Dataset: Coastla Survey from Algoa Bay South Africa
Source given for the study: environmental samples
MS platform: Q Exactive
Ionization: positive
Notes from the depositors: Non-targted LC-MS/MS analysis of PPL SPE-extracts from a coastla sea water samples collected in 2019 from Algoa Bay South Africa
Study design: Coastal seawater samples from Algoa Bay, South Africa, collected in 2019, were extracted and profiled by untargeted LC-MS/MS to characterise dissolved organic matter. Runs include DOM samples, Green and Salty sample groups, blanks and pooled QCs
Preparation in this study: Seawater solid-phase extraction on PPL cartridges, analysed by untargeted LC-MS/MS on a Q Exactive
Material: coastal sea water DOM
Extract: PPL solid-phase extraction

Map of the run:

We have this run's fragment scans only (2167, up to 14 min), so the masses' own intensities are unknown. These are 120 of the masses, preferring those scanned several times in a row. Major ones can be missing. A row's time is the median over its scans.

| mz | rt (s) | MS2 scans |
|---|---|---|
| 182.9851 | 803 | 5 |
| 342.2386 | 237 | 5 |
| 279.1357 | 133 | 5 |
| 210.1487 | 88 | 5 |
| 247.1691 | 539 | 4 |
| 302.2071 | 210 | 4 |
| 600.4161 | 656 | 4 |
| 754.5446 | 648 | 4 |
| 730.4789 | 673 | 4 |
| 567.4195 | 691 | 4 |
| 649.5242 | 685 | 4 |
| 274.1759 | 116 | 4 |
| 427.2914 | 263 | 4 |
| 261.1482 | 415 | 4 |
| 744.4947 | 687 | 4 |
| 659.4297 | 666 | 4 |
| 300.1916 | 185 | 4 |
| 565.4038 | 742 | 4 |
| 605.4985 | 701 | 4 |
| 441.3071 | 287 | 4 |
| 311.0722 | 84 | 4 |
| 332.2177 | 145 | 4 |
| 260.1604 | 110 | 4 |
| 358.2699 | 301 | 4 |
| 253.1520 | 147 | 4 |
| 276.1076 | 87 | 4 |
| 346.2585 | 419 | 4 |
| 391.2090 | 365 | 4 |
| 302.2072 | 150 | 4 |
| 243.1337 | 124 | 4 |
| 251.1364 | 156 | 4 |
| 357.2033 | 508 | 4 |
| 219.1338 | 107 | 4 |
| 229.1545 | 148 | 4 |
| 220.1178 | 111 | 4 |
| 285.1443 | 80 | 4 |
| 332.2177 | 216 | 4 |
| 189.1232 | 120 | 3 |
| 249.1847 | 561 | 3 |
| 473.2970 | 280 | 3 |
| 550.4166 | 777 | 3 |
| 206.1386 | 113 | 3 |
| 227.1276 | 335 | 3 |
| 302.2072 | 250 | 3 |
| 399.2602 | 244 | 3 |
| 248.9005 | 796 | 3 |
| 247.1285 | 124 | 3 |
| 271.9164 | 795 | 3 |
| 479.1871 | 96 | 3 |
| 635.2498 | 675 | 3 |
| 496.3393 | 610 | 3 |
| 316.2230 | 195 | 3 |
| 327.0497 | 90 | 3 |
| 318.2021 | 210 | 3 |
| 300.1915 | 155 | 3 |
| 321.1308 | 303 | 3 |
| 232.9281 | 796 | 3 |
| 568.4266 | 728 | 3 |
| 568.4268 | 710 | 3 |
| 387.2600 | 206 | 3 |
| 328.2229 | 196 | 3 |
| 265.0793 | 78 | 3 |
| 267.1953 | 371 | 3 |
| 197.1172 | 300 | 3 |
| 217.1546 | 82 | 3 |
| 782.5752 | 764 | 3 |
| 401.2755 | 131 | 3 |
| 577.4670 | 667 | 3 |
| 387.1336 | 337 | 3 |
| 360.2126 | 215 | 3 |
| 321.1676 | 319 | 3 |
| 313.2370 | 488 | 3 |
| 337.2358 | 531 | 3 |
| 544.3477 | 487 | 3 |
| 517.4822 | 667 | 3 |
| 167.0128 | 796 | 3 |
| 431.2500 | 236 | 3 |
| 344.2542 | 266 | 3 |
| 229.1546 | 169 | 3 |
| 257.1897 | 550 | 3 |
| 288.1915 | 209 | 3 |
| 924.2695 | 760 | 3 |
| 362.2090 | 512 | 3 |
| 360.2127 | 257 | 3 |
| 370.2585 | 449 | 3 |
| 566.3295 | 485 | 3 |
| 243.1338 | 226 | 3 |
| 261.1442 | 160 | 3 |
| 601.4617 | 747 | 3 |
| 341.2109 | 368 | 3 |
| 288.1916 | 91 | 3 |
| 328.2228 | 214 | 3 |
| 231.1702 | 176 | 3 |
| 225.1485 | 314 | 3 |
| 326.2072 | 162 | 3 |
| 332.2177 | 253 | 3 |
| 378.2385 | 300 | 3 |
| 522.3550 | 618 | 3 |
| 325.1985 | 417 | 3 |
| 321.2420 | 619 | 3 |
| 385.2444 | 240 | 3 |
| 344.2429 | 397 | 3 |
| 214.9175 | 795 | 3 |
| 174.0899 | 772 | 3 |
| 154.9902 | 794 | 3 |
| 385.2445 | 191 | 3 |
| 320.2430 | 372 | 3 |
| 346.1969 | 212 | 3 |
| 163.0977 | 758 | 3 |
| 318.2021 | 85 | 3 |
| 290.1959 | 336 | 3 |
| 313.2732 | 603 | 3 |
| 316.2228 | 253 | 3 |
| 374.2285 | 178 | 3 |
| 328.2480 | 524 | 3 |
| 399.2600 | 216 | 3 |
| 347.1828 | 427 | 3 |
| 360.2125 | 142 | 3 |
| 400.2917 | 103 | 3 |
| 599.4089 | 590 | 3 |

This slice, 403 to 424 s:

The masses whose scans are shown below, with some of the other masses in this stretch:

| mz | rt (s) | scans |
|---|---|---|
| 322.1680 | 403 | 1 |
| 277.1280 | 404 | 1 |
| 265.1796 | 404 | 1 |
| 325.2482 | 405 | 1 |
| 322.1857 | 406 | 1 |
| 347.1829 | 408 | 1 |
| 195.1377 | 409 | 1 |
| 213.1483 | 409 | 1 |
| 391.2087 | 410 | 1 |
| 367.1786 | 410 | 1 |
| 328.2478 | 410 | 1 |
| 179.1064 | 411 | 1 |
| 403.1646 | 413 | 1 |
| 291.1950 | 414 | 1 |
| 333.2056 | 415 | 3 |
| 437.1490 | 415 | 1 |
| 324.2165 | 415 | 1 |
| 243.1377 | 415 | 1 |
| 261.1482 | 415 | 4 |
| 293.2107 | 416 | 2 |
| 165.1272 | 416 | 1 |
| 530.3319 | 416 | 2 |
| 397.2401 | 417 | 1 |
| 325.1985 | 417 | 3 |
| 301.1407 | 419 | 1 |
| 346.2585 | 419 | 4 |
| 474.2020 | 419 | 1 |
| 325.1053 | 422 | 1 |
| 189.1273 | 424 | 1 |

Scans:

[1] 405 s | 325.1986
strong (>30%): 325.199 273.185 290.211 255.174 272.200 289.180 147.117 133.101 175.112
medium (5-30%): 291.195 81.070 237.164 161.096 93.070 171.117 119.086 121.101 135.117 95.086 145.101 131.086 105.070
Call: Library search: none. Formula: undetermined. Small ions: 171.117 C13H15+, 147.117 C11H15+, 145.101 C11H13+, 135.117 C10H15+, 133.101 C10H13+, 131.086 C10H11+, 119.086 C9H11+, 105.070 C8H9+, 95.086 C7H11+, 93.070 C7H9+, 81.070 C6H9+.

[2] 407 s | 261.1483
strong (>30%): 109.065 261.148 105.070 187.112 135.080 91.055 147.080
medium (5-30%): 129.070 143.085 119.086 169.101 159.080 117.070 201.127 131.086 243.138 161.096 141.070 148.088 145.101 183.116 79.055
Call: Composition C16H21O3+; not identified further.
Annotated peaks:
- 261.148 = C16H21O3+ (precursor)
- 243.138 = C16H19O2+ (H2O lost)
- 201.127 = C14H17O+ (C2H4O2 lost)
- 187.112 = C13H15O+ (C3H6O2 lost)
- 183.116 = C14H15+ (C2H6O3 lost)
- 169.101 = C13H13+ (C3H8O3 lost)
- 161.096 = C11H13O+
- 159.080 = C11H11O+
- 148.088 = C10H12O+•
- 147.080 = C10H11O+
- 145.101 = C11H13+
- 143.085 = C11H11+
- 141.070 = C11H9+
- 135.080 = C9H11O+
- 131.086 = C10H11+
- 129.070 = C10H9+
- 119.086 = C9H11+
- 117.070 = C9H9+
- 109.065 = C7H9O+
- 105.070 = C8H9+
- 91.055 = C7H7+
- 79.055 = C6H7+

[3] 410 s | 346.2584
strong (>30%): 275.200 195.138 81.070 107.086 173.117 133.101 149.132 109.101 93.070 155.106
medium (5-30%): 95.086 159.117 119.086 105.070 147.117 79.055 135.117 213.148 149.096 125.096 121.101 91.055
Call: Likely formula C18H32O5 ([M+NH4]+, ion C18H36NO5+). Likely class: Fatty Acyls.
Annotated peaks:
- 275.200 = C18H27O2+
- 213.148 = C12H21O3+
- 173.117 = C9H17O3+
- 159.117 = C12H15+
- 155.106 = C9H15O2+
- 149.132 = C11H17+
- 149.096 = C10H13O+
- 147.117 = C11H15+
- 135.117 = C10H15+
- 133.101 = C10H13+
- 125.096 = C8H13O+
- 119.086 = C9H11+
- 109.101 = C8H13+
- 107.086 = C8H11+
- 105.070 = C8H9+
- 95.086 = C7H11+
- 93.070 = C7H9+
- 91.055 = C7H7+
- 81.070 = C6H9+
- 79.055 = C6H7+

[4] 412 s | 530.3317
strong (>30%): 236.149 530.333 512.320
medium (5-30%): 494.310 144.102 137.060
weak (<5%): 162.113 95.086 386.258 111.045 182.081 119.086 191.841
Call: Ion formula probably C27H48NO9+.
Annotated peaks:
- 530.333 = C27H48NO9+ (precursor)
- 236.149 = C10H22NO5+
- 144.102 = C7H14NO2+
- 137.060 = C8H9O2+

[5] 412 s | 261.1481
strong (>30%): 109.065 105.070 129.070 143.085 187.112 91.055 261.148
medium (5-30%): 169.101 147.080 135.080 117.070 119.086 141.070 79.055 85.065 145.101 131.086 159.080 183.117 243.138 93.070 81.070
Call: Composition C16H21O3+; not identified further.
Annotated peaks:
- 261.148 = C16H21O3+ (precursor)
- 243.138 = C16H19O2+ (H2O lost)
- 187.112 = C13H15O+ (C3H6O2 lost)
- 183.117 = C14H15+ (C2H6O3 lost)
- 169.101 = C13H13+ (C3H8O3 lost)
- 159.080 = C11H11O+
- 147.080 = C10H11O+
- 145.101 = C11H13+
- 143.085 = C11H11+
- 141.070 = C11H9+
- 135.080 = C9H11O+
- 131.086 = C10H11+
- 129.070 = C10H9+
- 119.086 = C9H11+
- 117.070 = C9H9+
- 109.065 = C7H9O+
- 105.070 = C8H9+
- 93.070 = C7H9+
- 91.055 = C7H7+
- 85.065 = C5H9O+
- 81.070 = C6H9+
- 79.055 = C6H7+

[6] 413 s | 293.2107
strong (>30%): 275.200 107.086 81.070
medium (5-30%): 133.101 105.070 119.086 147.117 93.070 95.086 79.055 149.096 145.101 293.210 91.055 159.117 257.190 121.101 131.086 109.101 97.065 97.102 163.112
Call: Composition C18H29O3+; not identified further.
Annotated peaks:
- 293.210 = C18H29O3+ (precursor)
- 275.200 = C18H27O2+ (H2O lost)
- 257.190 = C18H25O+ (2 H2O lost)
- 163.112 = C11H15O+
- 159.117 = C12H15+
- 149.096 = C10H13O+
- 147.117 = C11H15+
- 145.101 = C11H13+
- 133.101 = C10H13+
- 131.086 = C10H11+
- 119.086 = C9H11+
- 109.101 = C8H13+
- 107.086 = C8H11+
- 105.070 = C8H9+
- 97.102 = C7H13+
- 97.065 = C6H9O+
- 95.086 = C7H11+
- 93.070 = C7H9+
- 91.055 = C7H7+
- 81.070 = C6H9+
- 79.055 = C6H7+

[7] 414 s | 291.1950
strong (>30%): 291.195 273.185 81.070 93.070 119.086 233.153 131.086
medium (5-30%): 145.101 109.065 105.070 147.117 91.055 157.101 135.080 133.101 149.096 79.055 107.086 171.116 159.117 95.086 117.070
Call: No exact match. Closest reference: 8-[3-oxo-2-[(E)-pent-2-enyl]cyclopenten-1-yl]octanoic acid, CCC=CCC1=C(CCCCCCCC(=O)O)CCC1=O ([M+H]+ 293.2111), shifted by -2.0157 (-H2). That gives C18H26O3 ([M+H]+). Most simply two fewer hydrogens (one more ring or double bond), position undetermined. The link is tentative.
Annotated peaks:
- 291.195 = C18H27O3+ (precursor)
- 273.185 = C18H25O2+ (H2O lost)
- 233.153 = C15H21O2+ (C3H6O lost)
- 171.116 = C13H15+
- 159.117 = C12H15+
- 157.101 = C12H13+
- 149.096 = C10H13O+
- 147.117 = C11H15+
- 145.101 = C11H13+
- 135.080 = C9H11O+
- 133.101 = C10H13+
- 131.086 = C10H11+
- 119.086 = C9H11+
- 117.070 = C9H9+
- 109.065 = C7H9O+
- 107.086 = C8H11+
- 105.070 = C8H9+
- 95.086 = C7H11+
- 93.070 = C7H9+
- 91.055 = C7H7+
- 81.070 = C6H9+
- 79.055 = C6H7+

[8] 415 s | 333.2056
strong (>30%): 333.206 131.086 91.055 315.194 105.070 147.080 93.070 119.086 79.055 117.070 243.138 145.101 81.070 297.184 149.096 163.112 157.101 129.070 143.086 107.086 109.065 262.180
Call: Composition C20H29O4+; not identified further.
Annotated peaks:
- 333.206 = C20H29O4+ (precursor)
- 297.184 = C20H25O2+ (2 H2O lost)
- 243.138 = C16H19O2+ (C4H10O2 lost)
- 163.112 = C11H15O+
- 157.101 = C12H13+
- 149.096 = C10H13O+
- 147.080 = C10H11O+
- 145.101 = C11H13+
- 143.086 = C11H11+
- 131.086 = C10H11+
- 129.070 = C10H9+
- 119.086 = C9H11+
- 117.070 = C9H9+
- 109.065 = C7H9O+
- 107.086 = C8H11+
- 105.070 = C8H9+
- 93.070 = C7H9+
- 91.055 = C7H7+
- 81.070 = C6H9+
- 79.055 = C6H7+

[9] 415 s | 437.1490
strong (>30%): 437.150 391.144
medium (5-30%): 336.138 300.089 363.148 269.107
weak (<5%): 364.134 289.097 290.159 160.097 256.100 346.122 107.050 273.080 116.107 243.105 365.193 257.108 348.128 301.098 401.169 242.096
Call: Likely formula C27H20N2O4 ([M+H]+, ion C27H21N2O4+).
Annotated peaks:
- 437.150 = C27H21N2O4+ (precursor)
- 391.144 = C26H19N2O2+ (CH2O2 lost)
- 364.134 = C25H18NO2+ (C2H3NO2 lost)
- 346.122 = C25H16NO+ (C2H5NO3 lost)
- 336.138 = C24H18NO+
- 300.089 = C19H12N2O2+•
- 289.097 = C18H13N2O2+
- 269.107 = C19H13N2+
- 107.050 = C7H7O+

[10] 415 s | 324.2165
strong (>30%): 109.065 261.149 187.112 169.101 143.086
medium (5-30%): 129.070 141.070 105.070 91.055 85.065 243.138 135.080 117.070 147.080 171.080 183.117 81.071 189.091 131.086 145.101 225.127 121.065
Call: Ion formula probably C18H30NO4+.
Annotated peaks:
- 261.149 = C16H21O3+
- 243.138 = C16H19O2+
- 225.127 = C16H17O+
- 171.080 = C12H11O+
- 169.101 = C13H13+
- 147.080 = C10H11O+
- 145.101 = C11H13+
- 143.086 = C11H11+
- 141.070 = C11H9+
- 135.080 = C9H11O+
- 131.086 = C10H11+
- 129.070 = C10H9+
- 121.065 = C8H9O+
- 117.070 = C9H9+
- 109.065 = C7H9O+
- 105.070 = C8H9+
- 91.055 = C7H7+
- 85.065 = C5H9O+
- 81.071 = C6H9+

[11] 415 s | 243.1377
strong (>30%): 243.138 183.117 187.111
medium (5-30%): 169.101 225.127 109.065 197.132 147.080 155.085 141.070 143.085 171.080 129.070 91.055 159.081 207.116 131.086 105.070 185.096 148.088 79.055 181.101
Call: Composition C16H19O2+; not identified further.
Annotated peaks:
- 243.138 = C16H19O2+ (precursor)
- 225.127 = C16H17O+ (H2O lost)
- 207.116 = C16H15+ (2 H2O lost)
- 197.132 = C15H17+ (CH2O2 lost)
- 187.111 = C13H15O+ (C3H4O lost)
- 185.096 = C13H13O+ (C3H6O lost)
- 183.117 = C14H15+ (C2H4O2 lost)
- 181.101 = C14H13+ (C2H6O2 lost)
- 171.080 = C12H11O+ (C4H8O lost)
- 169.101 = C13H13+ (C3H6O2 lost)
- 159.081 = C11H11O+ (C5H8O lost)
- 155.085 = C12H11+ (C4H8O2 lost)
- 148.088 = C10H12O+•
- 147.080 = C10H11O+ (C6H8O lost)
- 143.085 = C11H11+
- 141.070 = C11H9+
- 131.086 = C10H11+
- 129.070 = C10H9+
- 109.065 = C7H9O+
- 105.070 = C8H9+
- 91.055 = C7H7+
- 79.055 = C6H7+

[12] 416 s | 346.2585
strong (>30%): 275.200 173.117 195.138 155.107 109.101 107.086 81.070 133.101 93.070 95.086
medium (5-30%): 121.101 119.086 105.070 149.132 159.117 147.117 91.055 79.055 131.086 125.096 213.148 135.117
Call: Likely formula C18H32O5 ([M+NH4]+, ion C18H36NO5+).
Annotated peaks:
- 275.200 = C18H27O2+
- 213.148 = C12H21O3+
- 173.117 = C9H17O3+
- 159.117 = C12H15+
- 155.107 = C9H15O2+
- 149.132 = C11H17+
- 147.117 = C11H15+
- 135.117 = C10H15+
- 133.101 = C10H13+
- 131.086 = C10H11+
- 125.096 = C8H13O+
- 119.086 = C9H11+
- 109.101 = C8H13+
- 107.086 = C8H11+
- 105.070 = C8H9+
- 95.086 = C7H11+
- 93.070 = C7H9+
- 91.055 = C7H7+
- 81.070 = C6H9+
- 79.055 = C6H7+

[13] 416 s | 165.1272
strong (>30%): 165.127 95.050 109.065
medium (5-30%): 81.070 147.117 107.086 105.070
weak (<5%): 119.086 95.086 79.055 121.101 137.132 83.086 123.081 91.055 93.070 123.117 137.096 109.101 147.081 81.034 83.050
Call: Level 3: related to the [M+H]+ ion of Cashmeran, CC1C(C)(C)C2=C(C(=O)CCC2)C1(C)C, with -C3H6 (-42.0470 Da). Ion C11H17O+, neutral C11H16O. The link is tentative.
Annotated peaks:
- 165.127 = C11H17O+ (precursor)
- 147.117 = C11H15+ (H2O lost)
- 137.096 = C9H13O+ (C2H4 lost)
- 123.081 = C8H11O+ (C3H6 lost)
- 119.086 = C9H11+ (C2H6O lost)
- 109.101 = C8H13+ (C3H4O lost)
- 109.065 = C7H9O+ (C4H8 lost)
- 107.086 = C8H11+ (C3H6O lost)
- 105.070 = C8H9+ (C3H8O lost)
- 95.086 = C7H11+ (C4H6O lost)
- 95.050 = C6H7O+ (C5H10 lost)
- 93.070 = C7H9+ (C4H8O lost)
- 91.055 = C7H7+ (C4H10O lost)
- 81.070 = C6H9+ (C5H8O lost)
- 81.034 = C5H5O+ (C6H12 lost)
- 79.055 = C6H7+ (C5H10O lost)

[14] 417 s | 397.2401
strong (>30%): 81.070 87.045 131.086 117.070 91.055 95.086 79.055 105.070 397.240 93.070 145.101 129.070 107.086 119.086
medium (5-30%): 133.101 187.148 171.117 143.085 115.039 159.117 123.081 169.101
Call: Level 4: C22H37O4S+.
Annotated peaks:
- 397.240 = C22H37O4S+ (precursor)
- 187.148 = C14H19+
- 171.117 = C13H15+
- 169.101 = C13H13+
- 159.117 = C12H15+
- 145.101 = C11H13+
- 143.085 = C11H11+
- 133.101 = C10H13+
- 131.086 = C10H11+
- 129.070 = C10H9+
- 123.081 = C8H11O+
- 119.086 = C9H11+
- 117.070 = C9H9+
- 115.039 = C5H7O3+
- 107.086 = C8H11+
- 105.070 = C8H9+
- 95.086 = C7H11+
- 93.070 = C7H9+
- 91.055 = C7H7+
- 87.045 = C4H7O2+
- 81.070 = C6H9+
- 79.055 = C6H7+

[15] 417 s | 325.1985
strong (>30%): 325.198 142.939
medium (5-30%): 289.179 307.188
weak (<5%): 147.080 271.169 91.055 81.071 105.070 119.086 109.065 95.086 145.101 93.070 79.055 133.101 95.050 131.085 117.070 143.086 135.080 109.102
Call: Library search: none. Formula: undetermined. Neutral losses: H2O to 307.188. Small ions: 91.055 C7H7+.

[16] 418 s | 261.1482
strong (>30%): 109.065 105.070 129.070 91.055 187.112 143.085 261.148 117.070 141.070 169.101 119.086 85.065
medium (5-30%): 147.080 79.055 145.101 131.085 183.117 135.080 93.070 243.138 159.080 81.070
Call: Composition C16H21O3+; not identified further.
Annotated peaks:
- 261.148 = C16H21O3+ (precursor)
- 243.138 = C16H19O2+ (H2O lost)
- 187.112 = C13H15O+ (C3H6O2 lost)
- 183.117 = C14H15+ (C2H6O3 lost)
- 169.101 = C13H13+ (C3H8O3 lost)
- 159.080 = C11H11O+
- 147.080 = C10H11O+
- 145.101 = C11H13+
- 143.085 = C11H11+
- 141.070 = C11H9+
- 135.080 = C9H11O+
- 131.085 = C10H11+
- 129.070 = C10H9+
- 119.086 = C9H11+
- 117.070 = C9H9+
- 109.065 = C7H9O+
- 105.070 = C8H9+
- 93.070 = C7H9+
- 91.055 = C7H7+
- 85.065 = C5H9O+
- 81.070 = C6H9+
- 79.055 = C6H7+

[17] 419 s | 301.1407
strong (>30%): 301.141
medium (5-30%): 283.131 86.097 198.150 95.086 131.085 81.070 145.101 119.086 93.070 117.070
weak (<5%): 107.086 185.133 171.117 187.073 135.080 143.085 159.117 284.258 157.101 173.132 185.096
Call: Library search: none. Formula: undetermined. Neutral losses: H2O to 283.131. Small ions: 173.132 C13H17+, 171.117 C13H15+, 159.117 C12H15+, 157.101 C12H13+, 145.101 C11H13+, 143.085 C11H11+, 135.080 C9H11O+, 131.085 C10H11+, 119.086 C9H11+, 117.070 C9H9+, 107.086 C8H11+, 95.086 C7H11+, 93.070 C7H9+, 86.097 C5H12N+, 81.070 C6H9+.

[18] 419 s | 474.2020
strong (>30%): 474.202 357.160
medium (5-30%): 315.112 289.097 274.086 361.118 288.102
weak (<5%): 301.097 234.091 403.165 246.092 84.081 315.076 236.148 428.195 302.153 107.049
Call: Ion formula probably C27H28N3O5+.
Annotated peaks:
- 474.202 = C27H28N3O5+ (precursor)
- 361.118 = C21H17N2O4+
- 357.160 = C23H21N2O2+
- 315.112 = C20H15N2O2+
- 301.097 = C19H13N2O2+
- 289.097 = C18H13N2O2+
- 288.102 = C19H14NO2+
- 274.086 = C18H12NO2+
- 234.091 = C16H12NO+

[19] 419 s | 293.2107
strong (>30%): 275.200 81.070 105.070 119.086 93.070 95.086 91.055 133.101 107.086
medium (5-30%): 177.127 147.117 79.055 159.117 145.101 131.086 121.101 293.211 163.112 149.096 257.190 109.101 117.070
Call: Composition C18H29O3+; not identified further.
Annotated peaks:
- 293.211 = C18H29O3+ (precursor)
- 275.200 = C18H27O2+ (H2O lost)
- 257.190 = C18H25O+ (2 H2O lost)
- 177.127 = C12H17O+
- 163.112 = C11H15O+
- 159.117 = C12H15+
- 149.096 = C10H13O+
- 147.117 = C11H15+
- 145.101 = C11H13+
- 133.101 = C10H13+
- 131.086 = C10H11+
- 119.086 = C9H11+
- 117.070 = C9H9+
- 109.101 = C8H13+
- 107.086 = C8H11+
- 105.070 = C8H9+
- 95.086 = C7H11+
- 93.070 = C7H9+
- 91.055 = C7H7+
- 81.070 = C6H9+
- 79.055 = C6H7+

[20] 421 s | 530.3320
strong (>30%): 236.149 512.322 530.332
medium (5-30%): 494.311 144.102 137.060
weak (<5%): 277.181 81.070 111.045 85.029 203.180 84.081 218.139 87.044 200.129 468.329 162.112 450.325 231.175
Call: Ion formula probably C27H48NO9+.
Annotated peaks:
- 530.332 = C27H48NO9+ (precursor)
- 512.322 = C27H46NO8+ (H2O lost)
- 494.311 = C27H44NO7+ (2 H2O lost)
- 236.149 = C10H22NO5+
- 144.102 = C7H14NO2+
- 137.060 = C8H9O2+

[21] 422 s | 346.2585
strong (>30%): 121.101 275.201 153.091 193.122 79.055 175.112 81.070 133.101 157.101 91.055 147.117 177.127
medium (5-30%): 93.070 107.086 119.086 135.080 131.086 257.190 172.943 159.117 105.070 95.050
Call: Likely formula C18H32O5 ([M+NH4]+, ion C18H36NO5+).
Annotated peaks:
- 275.201 = C18H27O2+
- 257.190 = C18H25O+
- 177.127 = C12H17O+
- 175.112 = C12H15O+
- 159.117 = C12H15+
- 157.101 = C12H13+
- 153.091 = C9H13O2+
- 147.117 = C11H15+
- 135.080 = C9H11O+
- 133.101 = C10H13+
- 131.086 = C10H11+
- 119.086 = C9H11+
- 107.086 = C8H11+
- 105.070 = C8H9+
- 95.050 = C6H7O+
- 93.070 = C7H9+
- 91.055 = C7H7+
- 81.070 = C6H9+
- 79.055 = C6H7+

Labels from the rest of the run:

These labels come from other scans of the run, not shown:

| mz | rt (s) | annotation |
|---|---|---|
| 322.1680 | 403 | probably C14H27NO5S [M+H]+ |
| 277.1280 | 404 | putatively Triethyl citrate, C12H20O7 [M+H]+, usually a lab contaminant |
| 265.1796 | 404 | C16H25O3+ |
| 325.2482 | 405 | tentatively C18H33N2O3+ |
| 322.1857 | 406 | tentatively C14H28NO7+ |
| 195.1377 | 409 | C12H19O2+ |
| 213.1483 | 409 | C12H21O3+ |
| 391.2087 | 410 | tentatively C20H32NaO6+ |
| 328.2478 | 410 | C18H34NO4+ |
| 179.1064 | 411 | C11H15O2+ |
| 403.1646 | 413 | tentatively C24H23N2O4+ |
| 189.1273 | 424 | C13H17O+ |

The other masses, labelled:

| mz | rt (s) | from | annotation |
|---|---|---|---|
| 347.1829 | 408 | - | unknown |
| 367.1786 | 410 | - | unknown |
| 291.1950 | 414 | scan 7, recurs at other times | probably C18H26O3 [M+H]+ (perhaps background, or a peak's tail) |
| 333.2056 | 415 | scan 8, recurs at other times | C20H29O4+ (perhaps background, or a peak's tail) |
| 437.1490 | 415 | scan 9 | probably C27H20N2O4 [M+H]+ |
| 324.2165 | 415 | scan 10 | tentatively C18H30NO4+ |
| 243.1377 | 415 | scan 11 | C16H19O2+ |
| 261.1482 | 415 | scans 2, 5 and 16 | C16H21O3+ |
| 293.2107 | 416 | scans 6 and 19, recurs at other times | C18H29O3+ (perhaps background, or a peak's tail) |
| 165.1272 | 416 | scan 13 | probably C11H16O [M+H]+ |
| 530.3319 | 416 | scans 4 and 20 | tentatively C27H48NO9+ |
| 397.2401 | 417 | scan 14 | C22H37O4S+ |
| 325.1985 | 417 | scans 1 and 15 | unknown |
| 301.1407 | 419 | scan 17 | unknown |
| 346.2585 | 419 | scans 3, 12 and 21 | probably C18H32O5 [M+NH4]+ |
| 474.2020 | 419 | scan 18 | tentatively C27H28N3O5+ |
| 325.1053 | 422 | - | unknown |